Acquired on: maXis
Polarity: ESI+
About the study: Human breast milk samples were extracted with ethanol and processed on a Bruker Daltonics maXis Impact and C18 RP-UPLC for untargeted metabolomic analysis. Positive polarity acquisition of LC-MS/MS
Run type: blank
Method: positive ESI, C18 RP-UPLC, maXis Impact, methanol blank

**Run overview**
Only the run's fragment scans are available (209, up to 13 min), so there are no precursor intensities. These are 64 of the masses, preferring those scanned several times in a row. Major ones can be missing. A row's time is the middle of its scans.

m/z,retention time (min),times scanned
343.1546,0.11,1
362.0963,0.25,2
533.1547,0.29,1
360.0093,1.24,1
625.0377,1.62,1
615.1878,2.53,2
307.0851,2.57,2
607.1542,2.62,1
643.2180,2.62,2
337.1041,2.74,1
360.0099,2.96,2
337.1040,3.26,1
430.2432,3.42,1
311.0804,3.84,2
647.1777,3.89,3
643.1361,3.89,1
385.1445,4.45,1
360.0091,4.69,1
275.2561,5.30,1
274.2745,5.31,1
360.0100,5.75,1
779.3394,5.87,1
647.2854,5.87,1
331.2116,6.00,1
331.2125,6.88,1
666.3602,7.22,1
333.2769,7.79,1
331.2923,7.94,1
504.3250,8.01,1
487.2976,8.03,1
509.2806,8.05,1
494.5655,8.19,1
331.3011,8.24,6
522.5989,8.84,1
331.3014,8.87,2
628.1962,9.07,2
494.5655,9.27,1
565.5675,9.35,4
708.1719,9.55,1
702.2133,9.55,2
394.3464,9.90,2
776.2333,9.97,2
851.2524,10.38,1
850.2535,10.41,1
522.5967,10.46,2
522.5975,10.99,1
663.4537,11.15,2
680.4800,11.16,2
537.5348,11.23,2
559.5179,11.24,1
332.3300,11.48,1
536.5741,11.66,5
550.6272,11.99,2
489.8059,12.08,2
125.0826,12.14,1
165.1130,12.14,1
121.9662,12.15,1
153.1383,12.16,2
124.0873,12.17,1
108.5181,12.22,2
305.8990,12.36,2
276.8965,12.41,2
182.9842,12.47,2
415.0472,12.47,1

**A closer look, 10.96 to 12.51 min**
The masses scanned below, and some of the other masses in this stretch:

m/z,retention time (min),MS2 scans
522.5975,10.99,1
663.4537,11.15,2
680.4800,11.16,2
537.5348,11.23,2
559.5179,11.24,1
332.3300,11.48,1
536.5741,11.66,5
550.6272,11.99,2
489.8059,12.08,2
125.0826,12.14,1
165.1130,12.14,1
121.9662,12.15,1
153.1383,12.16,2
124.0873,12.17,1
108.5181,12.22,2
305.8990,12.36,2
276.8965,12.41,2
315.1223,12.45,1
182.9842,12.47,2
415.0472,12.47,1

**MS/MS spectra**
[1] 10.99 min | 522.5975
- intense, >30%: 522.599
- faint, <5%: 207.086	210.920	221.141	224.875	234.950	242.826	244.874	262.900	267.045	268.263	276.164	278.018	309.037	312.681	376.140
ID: Tentative composition C36H76N+.

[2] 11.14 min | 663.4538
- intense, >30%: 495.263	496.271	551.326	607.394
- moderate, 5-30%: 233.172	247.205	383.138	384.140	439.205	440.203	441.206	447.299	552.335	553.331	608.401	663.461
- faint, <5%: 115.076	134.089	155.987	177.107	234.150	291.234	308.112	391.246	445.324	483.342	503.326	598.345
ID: [M+H]+ of C42H63O4P, probably Tris(2,4-di-tert-butylphenyl)phosphate, CC(C)(C)c1ccc(OP(=O)(Oc2ccc(C(C)(C)C)cc2C(C)(C)C)Oc2ccc(C(C)(C)C)cc2C(C)(C)C)c(C(C)(C)C)c1. Confidence 0.81. Likely class: Organic phosphoric acids and derivatives.
Assigned peaks: 247.205 = C17H27O+; 439.205 = C26H32O4P+; 496.271 = C30H41O4P+•; 551.326 = C34H48O4P+ (C8H16 lost); 552.335 = C34H49O4P+•; 607.394 = C38H56O4P+ (C4H8 lost); 608.401 = C38H57O4P+•; 663.461 = precursor
Possible structures for C42H63O4P [M+H]+ (probability): 81% Tris(2,4-di-tert-butylphenyl)phosphate, CC(C)(C)c1ccc(OP(=O)(Oc2ccc(C(C)(C)C)cc2C(C)(C)C)Oc2ccc(C(C)(C)C)cc2C(C)(C)C)c(C(C)(C)C)c1; 19% other

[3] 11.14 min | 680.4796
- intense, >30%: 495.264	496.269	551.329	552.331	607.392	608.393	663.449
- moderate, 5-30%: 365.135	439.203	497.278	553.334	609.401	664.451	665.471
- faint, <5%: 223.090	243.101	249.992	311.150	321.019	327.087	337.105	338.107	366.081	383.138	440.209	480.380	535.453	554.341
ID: Appears at about the same time as scan 2, and the two masses fit one molecule, C42H63O4P, as [M+H]+ there and [M+NH4]+ here. [M+NH4]+ of C42H63O4P, probably Tris(2,4-di-tert-butylphenyl)phosphate, CC(C)(C)c1ccc(OP(=O)(Oc2ccc(C(C)(C)C)cc2C(C)(C)C)Oc2ccc(C(C)(C)C)cc2C(C)(C)C)c(C(C)(C)C)c1. Confidence 0.83. Likely class: Organic phosphoric acids and derivatives.
Assigned peaks: 439.203 = C26H32O4P+; 495.264 = C30H40O4P+ (C12H27N lost); 551.329 = C34H48O4P+ (C8H19N lost); 607.392 = C38H56O4P+ (C4H11N lost)
Possible structures for C42H63O4P [M+NH4]+ (probability): 83% Tris(2,4-di-tert-butylphenyl)phosphate, CC(C)(C)c1ccc(OP(=O)(Oc2ccc(C(C)(C)C)cc2C(C)(C)C)Oc2ccc(C(C)(C)C)cc2C(C)(C)C)c(C(C)(C)C)c1; 17% other

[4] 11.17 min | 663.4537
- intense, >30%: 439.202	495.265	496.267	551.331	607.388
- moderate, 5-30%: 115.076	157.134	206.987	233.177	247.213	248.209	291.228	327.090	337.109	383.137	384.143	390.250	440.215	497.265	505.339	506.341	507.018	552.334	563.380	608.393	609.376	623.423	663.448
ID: [M+H]+ of C42H63O4P, probably Tris(2,4-di-tert-butylphenyl)phosphate, CC(C)(C)c1ccc(OP(=O)(Oc2ccc(C(C)(C)C)cc2C(C)(C)C)Oc2ccc(C(C)(C)C)cc2C(C)(C)C)c(C(C)(C)C)c1. Confidence 0.79. Likely class: Organic phosphoric acids and derivatives.
Assigned peaks: 439.202 = C26H32O4P+; 495.265 = C30H40O4P+ (C12H24 lost); 551.331 = C34H48O4P+ (C8H16 lost); 623.423 = C39H60O4P+ (C3H4 lost); 663.448 = precursor
Possible structures for C42H63O4P [M+H]+ (probability): 79% Tris(2,4-di-tert-butylphenyl)phosphate, CC(C)(C)c1ccc(OP(=O)(Oc2ccc(C(C)(C)C)cc2C(C)(C)C)Oc2ccc(C(C)(C)C)cc2C(C)(C)C)c(C(C)(C)C)c1; 21% other

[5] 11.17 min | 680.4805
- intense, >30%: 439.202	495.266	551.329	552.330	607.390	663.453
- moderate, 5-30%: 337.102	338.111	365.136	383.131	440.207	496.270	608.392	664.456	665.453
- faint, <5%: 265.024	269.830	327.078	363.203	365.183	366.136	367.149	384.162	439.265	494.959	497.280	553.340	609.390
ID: Comes out with scan 2, and together they fit one molecule, C42H63O4P, as [M+H]+ there and [M+NH4]+ here. [M+NH4]+ of C42H63O4P, probably Tris(2,4-di-tert-butylphenyl)phosphate, CC(C)(C)c1ccc(OP(=O)(Oc2ccc(C(C)(C)C)cc2C(C)(C)C)Oc2ccc(C(C)(C)C)cc2C(C)(C)C)c(C(C)(C)C)c1. Confidence 0.79. Likely class: Organic phosphoric acids and derivatives.
Assigned peaks: 439.202 = C26H32O4P+; 495.266 = C30H40O4P+ (C12H27N lost); 551.329 = C34H48O4P+ (C8H19N lost); 607.390 = C38H56O4P+ (C4H11N lost); 663.453 = C42H64O4P+ (NH3 lost)
Possible structures for C42H63O4P [M+NH4]+ (probability): 79% Tris(2,4-di-tert-butylphenyl)phosphate, CC(C)(C)c1ccc(OP(=O)(Oc2ccc(C(C)(C)C)cc2C(C)(C)C)Oc2ccc(C(C)(C)C)cc2C(C)(C)C)c(C(C)(C)C)c1; 21% other

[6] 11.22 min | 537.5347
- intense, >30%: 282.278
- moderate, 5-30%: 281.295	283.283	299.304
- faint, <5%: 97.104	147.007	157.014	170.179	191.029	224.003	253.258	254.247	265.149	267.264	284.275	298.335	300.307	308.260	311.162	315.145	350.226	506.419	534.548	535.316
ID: Tentatively N-[2-(hexadecanoylamino)ethyl]hexadecanamide, CCCCCCCCCCCCCCCC(=O)NCCNC(=O)CCCCCCCCCCCCCCC or a related isomer (C34H68N2O2, [M+H]+). A better scan would help confirm this. Confidence 0.70.
Assigned peaks: 281.295 = C18H37N2+; 282.278 = C18H36NO+

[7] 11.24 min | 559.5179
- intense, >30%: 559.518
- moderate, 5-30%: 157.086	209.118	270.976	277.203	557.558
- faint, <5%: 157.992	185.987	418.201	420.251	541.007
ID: Appears at about the same time as scan 6, and together they fit one molecule, C34H68N2O2, as [M+H]+ there and [M+Na]+ here. That would make the ion C34H68N2NaO2+.

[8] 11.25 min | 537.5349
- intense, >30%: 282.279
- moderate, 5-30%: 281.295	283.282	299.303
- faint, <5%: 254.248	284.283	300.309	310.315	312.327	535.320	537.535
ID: Tentatively N-[2-(hexadecanoylamino)ethyl]hexadecanamide, CCCCCCCCCCCCCCCC(=O)NCCNC(=O)CCCCCCCCCCCCCCC or a related isomer (C34H68N2O2, [M+H]+). Confidence 0.68. Likely class: Fatty Acyls.
Assigned peaks: 281.295 = C18H37N2+; 282.279 = C18H36NO+; 537.535 = precursor

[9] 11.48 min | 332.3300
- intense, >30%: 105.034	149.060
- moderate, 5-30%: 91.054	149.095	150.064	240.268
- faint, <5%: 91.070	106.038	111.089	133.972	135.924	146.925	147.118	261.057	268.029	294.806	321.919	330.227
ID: Tentative composition C23H42N+. Much of the strong signal is not assigned to this ion.

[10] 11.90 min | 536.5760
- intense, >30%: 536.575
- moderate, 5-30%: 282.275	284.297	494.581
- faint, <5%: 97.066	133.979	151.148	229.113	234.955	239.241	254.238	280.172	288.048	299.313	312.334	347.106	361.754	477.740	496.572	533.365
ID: By mass alone: 151.148 C11H19+, 97.066 C6H9O+.

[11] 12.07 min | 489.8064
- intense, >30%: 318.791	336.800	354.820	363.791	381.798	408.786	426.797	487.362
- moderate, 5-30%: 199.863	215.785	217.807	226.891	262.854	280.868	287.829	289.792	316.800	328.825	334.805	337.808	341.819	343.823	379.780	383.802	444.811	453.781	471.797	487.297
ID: Likely inorganic or metal-containing ion. Confidence 0.80.

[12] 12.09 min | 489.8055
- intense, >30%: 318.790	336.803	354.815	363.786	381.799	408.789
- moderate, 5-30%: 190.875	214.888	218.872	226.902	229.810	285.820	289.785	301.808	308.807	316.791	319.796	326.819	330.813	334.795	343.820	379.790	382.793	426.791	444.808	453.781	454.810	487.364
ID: Likely inorganic or metal-containing ion. Confidence 0.80.

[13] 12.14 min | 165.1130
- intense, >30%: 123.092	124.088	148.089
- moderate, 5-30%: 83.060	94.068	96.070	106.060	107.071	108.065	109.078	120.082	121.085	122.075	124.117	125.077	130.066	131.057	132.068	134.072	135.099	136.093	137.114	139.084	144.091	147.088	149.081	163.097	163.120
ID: Composition C8H13N4+; not identified further. A better scan would help confirm this.

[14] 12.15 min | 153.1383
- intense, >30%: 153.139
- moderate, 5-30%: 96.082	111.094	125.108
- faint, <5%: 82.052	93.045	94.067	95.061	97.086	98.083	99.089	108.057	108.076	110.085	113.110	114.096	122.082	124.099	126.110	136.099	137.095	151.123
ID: Composition C9H17N2+; not identified further.

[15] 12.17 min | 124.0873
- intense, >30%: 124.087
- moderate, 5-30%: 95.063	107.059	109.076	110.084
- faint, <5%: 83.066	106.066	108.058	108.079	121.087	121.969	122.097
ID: Tentative composition C6H10N3+.

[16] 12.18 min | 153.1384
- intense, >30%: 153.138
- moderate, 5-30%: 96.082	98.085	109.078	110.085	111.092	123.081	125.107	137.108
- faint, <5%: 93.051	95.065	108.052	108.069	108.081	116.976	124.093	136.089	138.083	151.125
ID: Composition C9H17N2+; not identified further. A better scan would help confirm this.

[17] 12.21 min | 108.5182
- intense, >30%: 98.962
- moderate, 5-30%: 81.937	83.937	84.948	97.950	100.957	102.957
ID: Likely inorganic or metal-containing ion. Confidence 0.80.

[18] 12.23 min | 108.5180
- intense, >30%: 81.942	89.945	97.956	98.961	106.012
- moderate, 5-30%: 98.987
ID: Likely inorganic or metal-containing ion. Confidence 0.80.

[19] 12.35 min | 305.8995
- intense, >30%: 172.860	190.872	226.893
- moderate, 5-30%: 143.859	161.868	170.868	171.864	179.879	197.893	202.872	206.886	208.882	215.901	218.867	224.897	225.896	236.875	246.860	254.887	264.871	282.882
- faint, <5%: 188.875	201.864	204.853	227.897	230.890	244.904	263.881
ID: Likely inorganic or metal-containing ion. Confidence 0.80.

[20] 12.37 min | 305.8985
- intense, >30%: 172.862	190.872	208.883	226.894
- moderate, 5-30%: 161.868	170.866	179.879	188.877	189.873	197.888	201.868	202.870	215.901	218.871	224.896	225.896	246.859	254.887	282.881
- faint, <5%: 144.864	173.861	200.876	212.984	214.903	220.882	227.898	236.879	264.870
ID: Likely inorganic or metal-containing ion. Confidence 0.80.

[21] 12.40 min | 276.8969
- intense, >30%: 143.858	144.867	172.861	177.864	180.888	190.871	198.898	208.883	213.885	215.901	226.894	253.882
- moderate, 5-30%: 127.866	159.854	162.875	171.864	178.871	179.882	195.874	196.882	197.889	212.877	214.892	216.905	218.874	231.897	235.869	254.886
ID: Likely inorganic or metal-containing ion. Confidence 0.80.

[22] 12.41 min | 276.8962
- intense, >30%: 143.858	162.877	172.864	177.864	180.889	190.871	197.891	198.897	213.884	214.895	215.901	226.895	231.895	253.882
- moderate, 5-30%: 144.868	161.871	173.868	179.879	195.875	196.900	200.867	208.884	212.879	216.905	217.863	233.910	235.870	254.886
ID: Likely inorganic or metal-containing ion. Confidence 0.80.

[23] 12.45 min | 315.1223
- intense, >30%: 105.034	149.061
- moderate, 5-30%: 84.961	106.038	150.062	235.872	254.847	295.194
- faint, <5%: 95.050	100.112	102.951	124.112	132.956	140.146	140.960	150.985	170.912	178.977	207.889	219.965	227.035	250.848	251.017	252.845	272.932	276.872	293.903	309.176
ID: [M+H]+ of C18H18O5, probably Diethylene glycol dibenzoate, O=C(OCCOCCOC(=O)c1ccccc1)c1ccccc1. Confidence 0.78. Likely class: Benzene and substituted derivatives.
Assigned peaks: 105.034 = C7H5O+ benzoyl; 149.061 = C9H9O2+ (*CCOC(=O)c1ccccc1)
Possible structures for C18H18O5 [M+H]+ (probability): 78% Diethylene glycol dibenzoate, O=C(OCCOCCOC(=O)c1ccccc1)c1ccccc1; 22% other

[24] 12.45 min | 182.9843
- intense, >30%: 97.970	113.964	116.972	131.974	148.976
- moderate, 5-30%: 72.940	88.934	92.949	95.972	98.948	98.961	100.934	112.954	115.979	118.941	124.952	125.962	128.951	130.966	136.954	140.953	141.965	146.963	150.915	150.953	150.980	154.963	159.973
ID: Likely inorganic or metal-containing ion. Confidence 0.80.

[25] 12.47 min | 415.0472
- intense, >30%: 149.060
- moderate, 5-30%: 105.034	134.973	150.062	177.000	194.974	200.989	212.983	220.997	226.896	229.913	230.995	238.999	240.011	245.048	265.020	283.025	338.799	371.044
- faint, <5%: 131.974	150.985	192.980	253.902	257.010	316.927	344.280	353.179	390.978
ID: Ion C15H16ClN4O6S+, likely [M+H]+ of C15H15ClN4O6S; structure open. Confidence 0.77.
Assigned peaks: 105.034 = C7H5O+; 131.974 = C3H2NO3S+; 283.025 = C7H12ClN4O4S+ (C8H4O2 lost)
Possible structures for C15H15ClN4O6S [M+H]+ (probability): 47% CCOC(=O)c1ccccc1S(=O)(=O)NC(=O)Nc1nc(Cl)cc(OC)n1; 53% other

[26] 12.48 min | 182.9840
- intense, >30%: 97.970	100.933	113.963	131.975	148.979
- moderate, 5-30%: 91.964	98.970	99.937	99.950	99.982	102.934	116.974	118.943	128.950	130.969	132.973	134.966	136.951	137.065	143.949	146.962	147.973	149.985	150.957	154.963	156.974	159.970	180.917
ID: Likely inorganic or metal-containing ion. Confidence 0.80.

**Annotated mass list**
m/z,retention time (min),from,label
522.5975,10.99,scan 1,tentatively C36H76N+
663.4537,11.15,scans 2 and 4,"likely Tris(2,4-di-tert-butylphenyl)phosphate, C42H63O4P [M+H]+, usually a lab contaminant"
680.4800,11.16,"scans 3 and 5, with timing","probably [M+NH4]+ of the molecule that gives 663.4537 (likely Tris(2,4-di-tert-butylphenyl)phosphate), usually a lab contaminant"
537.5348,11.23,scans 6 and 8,"tentatively N-[2-(hexadecanoylamino)ethyl]hexadecanamide or an isomer, C34H68N2O2 [M+H]+, usually a lab contaminant"
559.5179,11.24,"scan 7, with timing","probably [M+Na]+ of the molecule that gives 537.5348 (tentatively N-[2-(hexadecanoylamino)ethyl]hexadecanamide or an isomer), usually a lab contaminant"
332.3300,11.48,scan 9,tentatively C23H42N+ (the spectrum may be mixed)
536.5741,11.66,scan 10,unassigned
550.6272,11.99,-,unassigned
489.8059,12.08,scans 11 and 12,probably an inorganic or metal-containing ion
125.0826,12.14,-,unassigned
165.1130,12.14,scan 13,probably C8H13N4+
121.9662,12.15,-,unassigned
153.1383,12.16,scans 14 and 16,probably C9H17N2+
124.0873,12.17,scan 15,tentatively C6H10N3+
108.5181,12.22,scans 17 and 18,probably an inorganic or metal-containing ion
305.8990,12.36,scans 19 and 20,probably an inorganic or metal-containing ion
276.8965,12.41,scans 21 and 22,probably an inorganic or metal-containing ion
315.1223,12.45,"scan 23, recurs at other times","likely Diethylene glycol dibenzoate, C18H18O5 [M+H]+, usually a lab contaminant (perhaps background, or a peak's tail)"
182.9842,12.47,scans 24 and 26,probably an inorganic or metal-containing ion
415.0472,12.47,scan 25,probably C15H15ClN4O6S [M+H]+

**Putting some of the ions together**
- At 11.15 min, 2 masses probably come from one molecule, likely Tris(2,4-di-tert-butylphenyl)phosphate (C42H63O4P), usually a lab contaminant: 663.4537 [M+H]+ and 680.4800 [M+NH4]+.
- At 11.23 min, 2 masses probably come from one molecule, tentatively N-[2-(hexadecanoylamino)ethyl]hexadecanamide or an isomer (C34H68N2O2), usually a lab contaminant: 537.5348 [M+H]+ and 559.5179 [M+Na]+.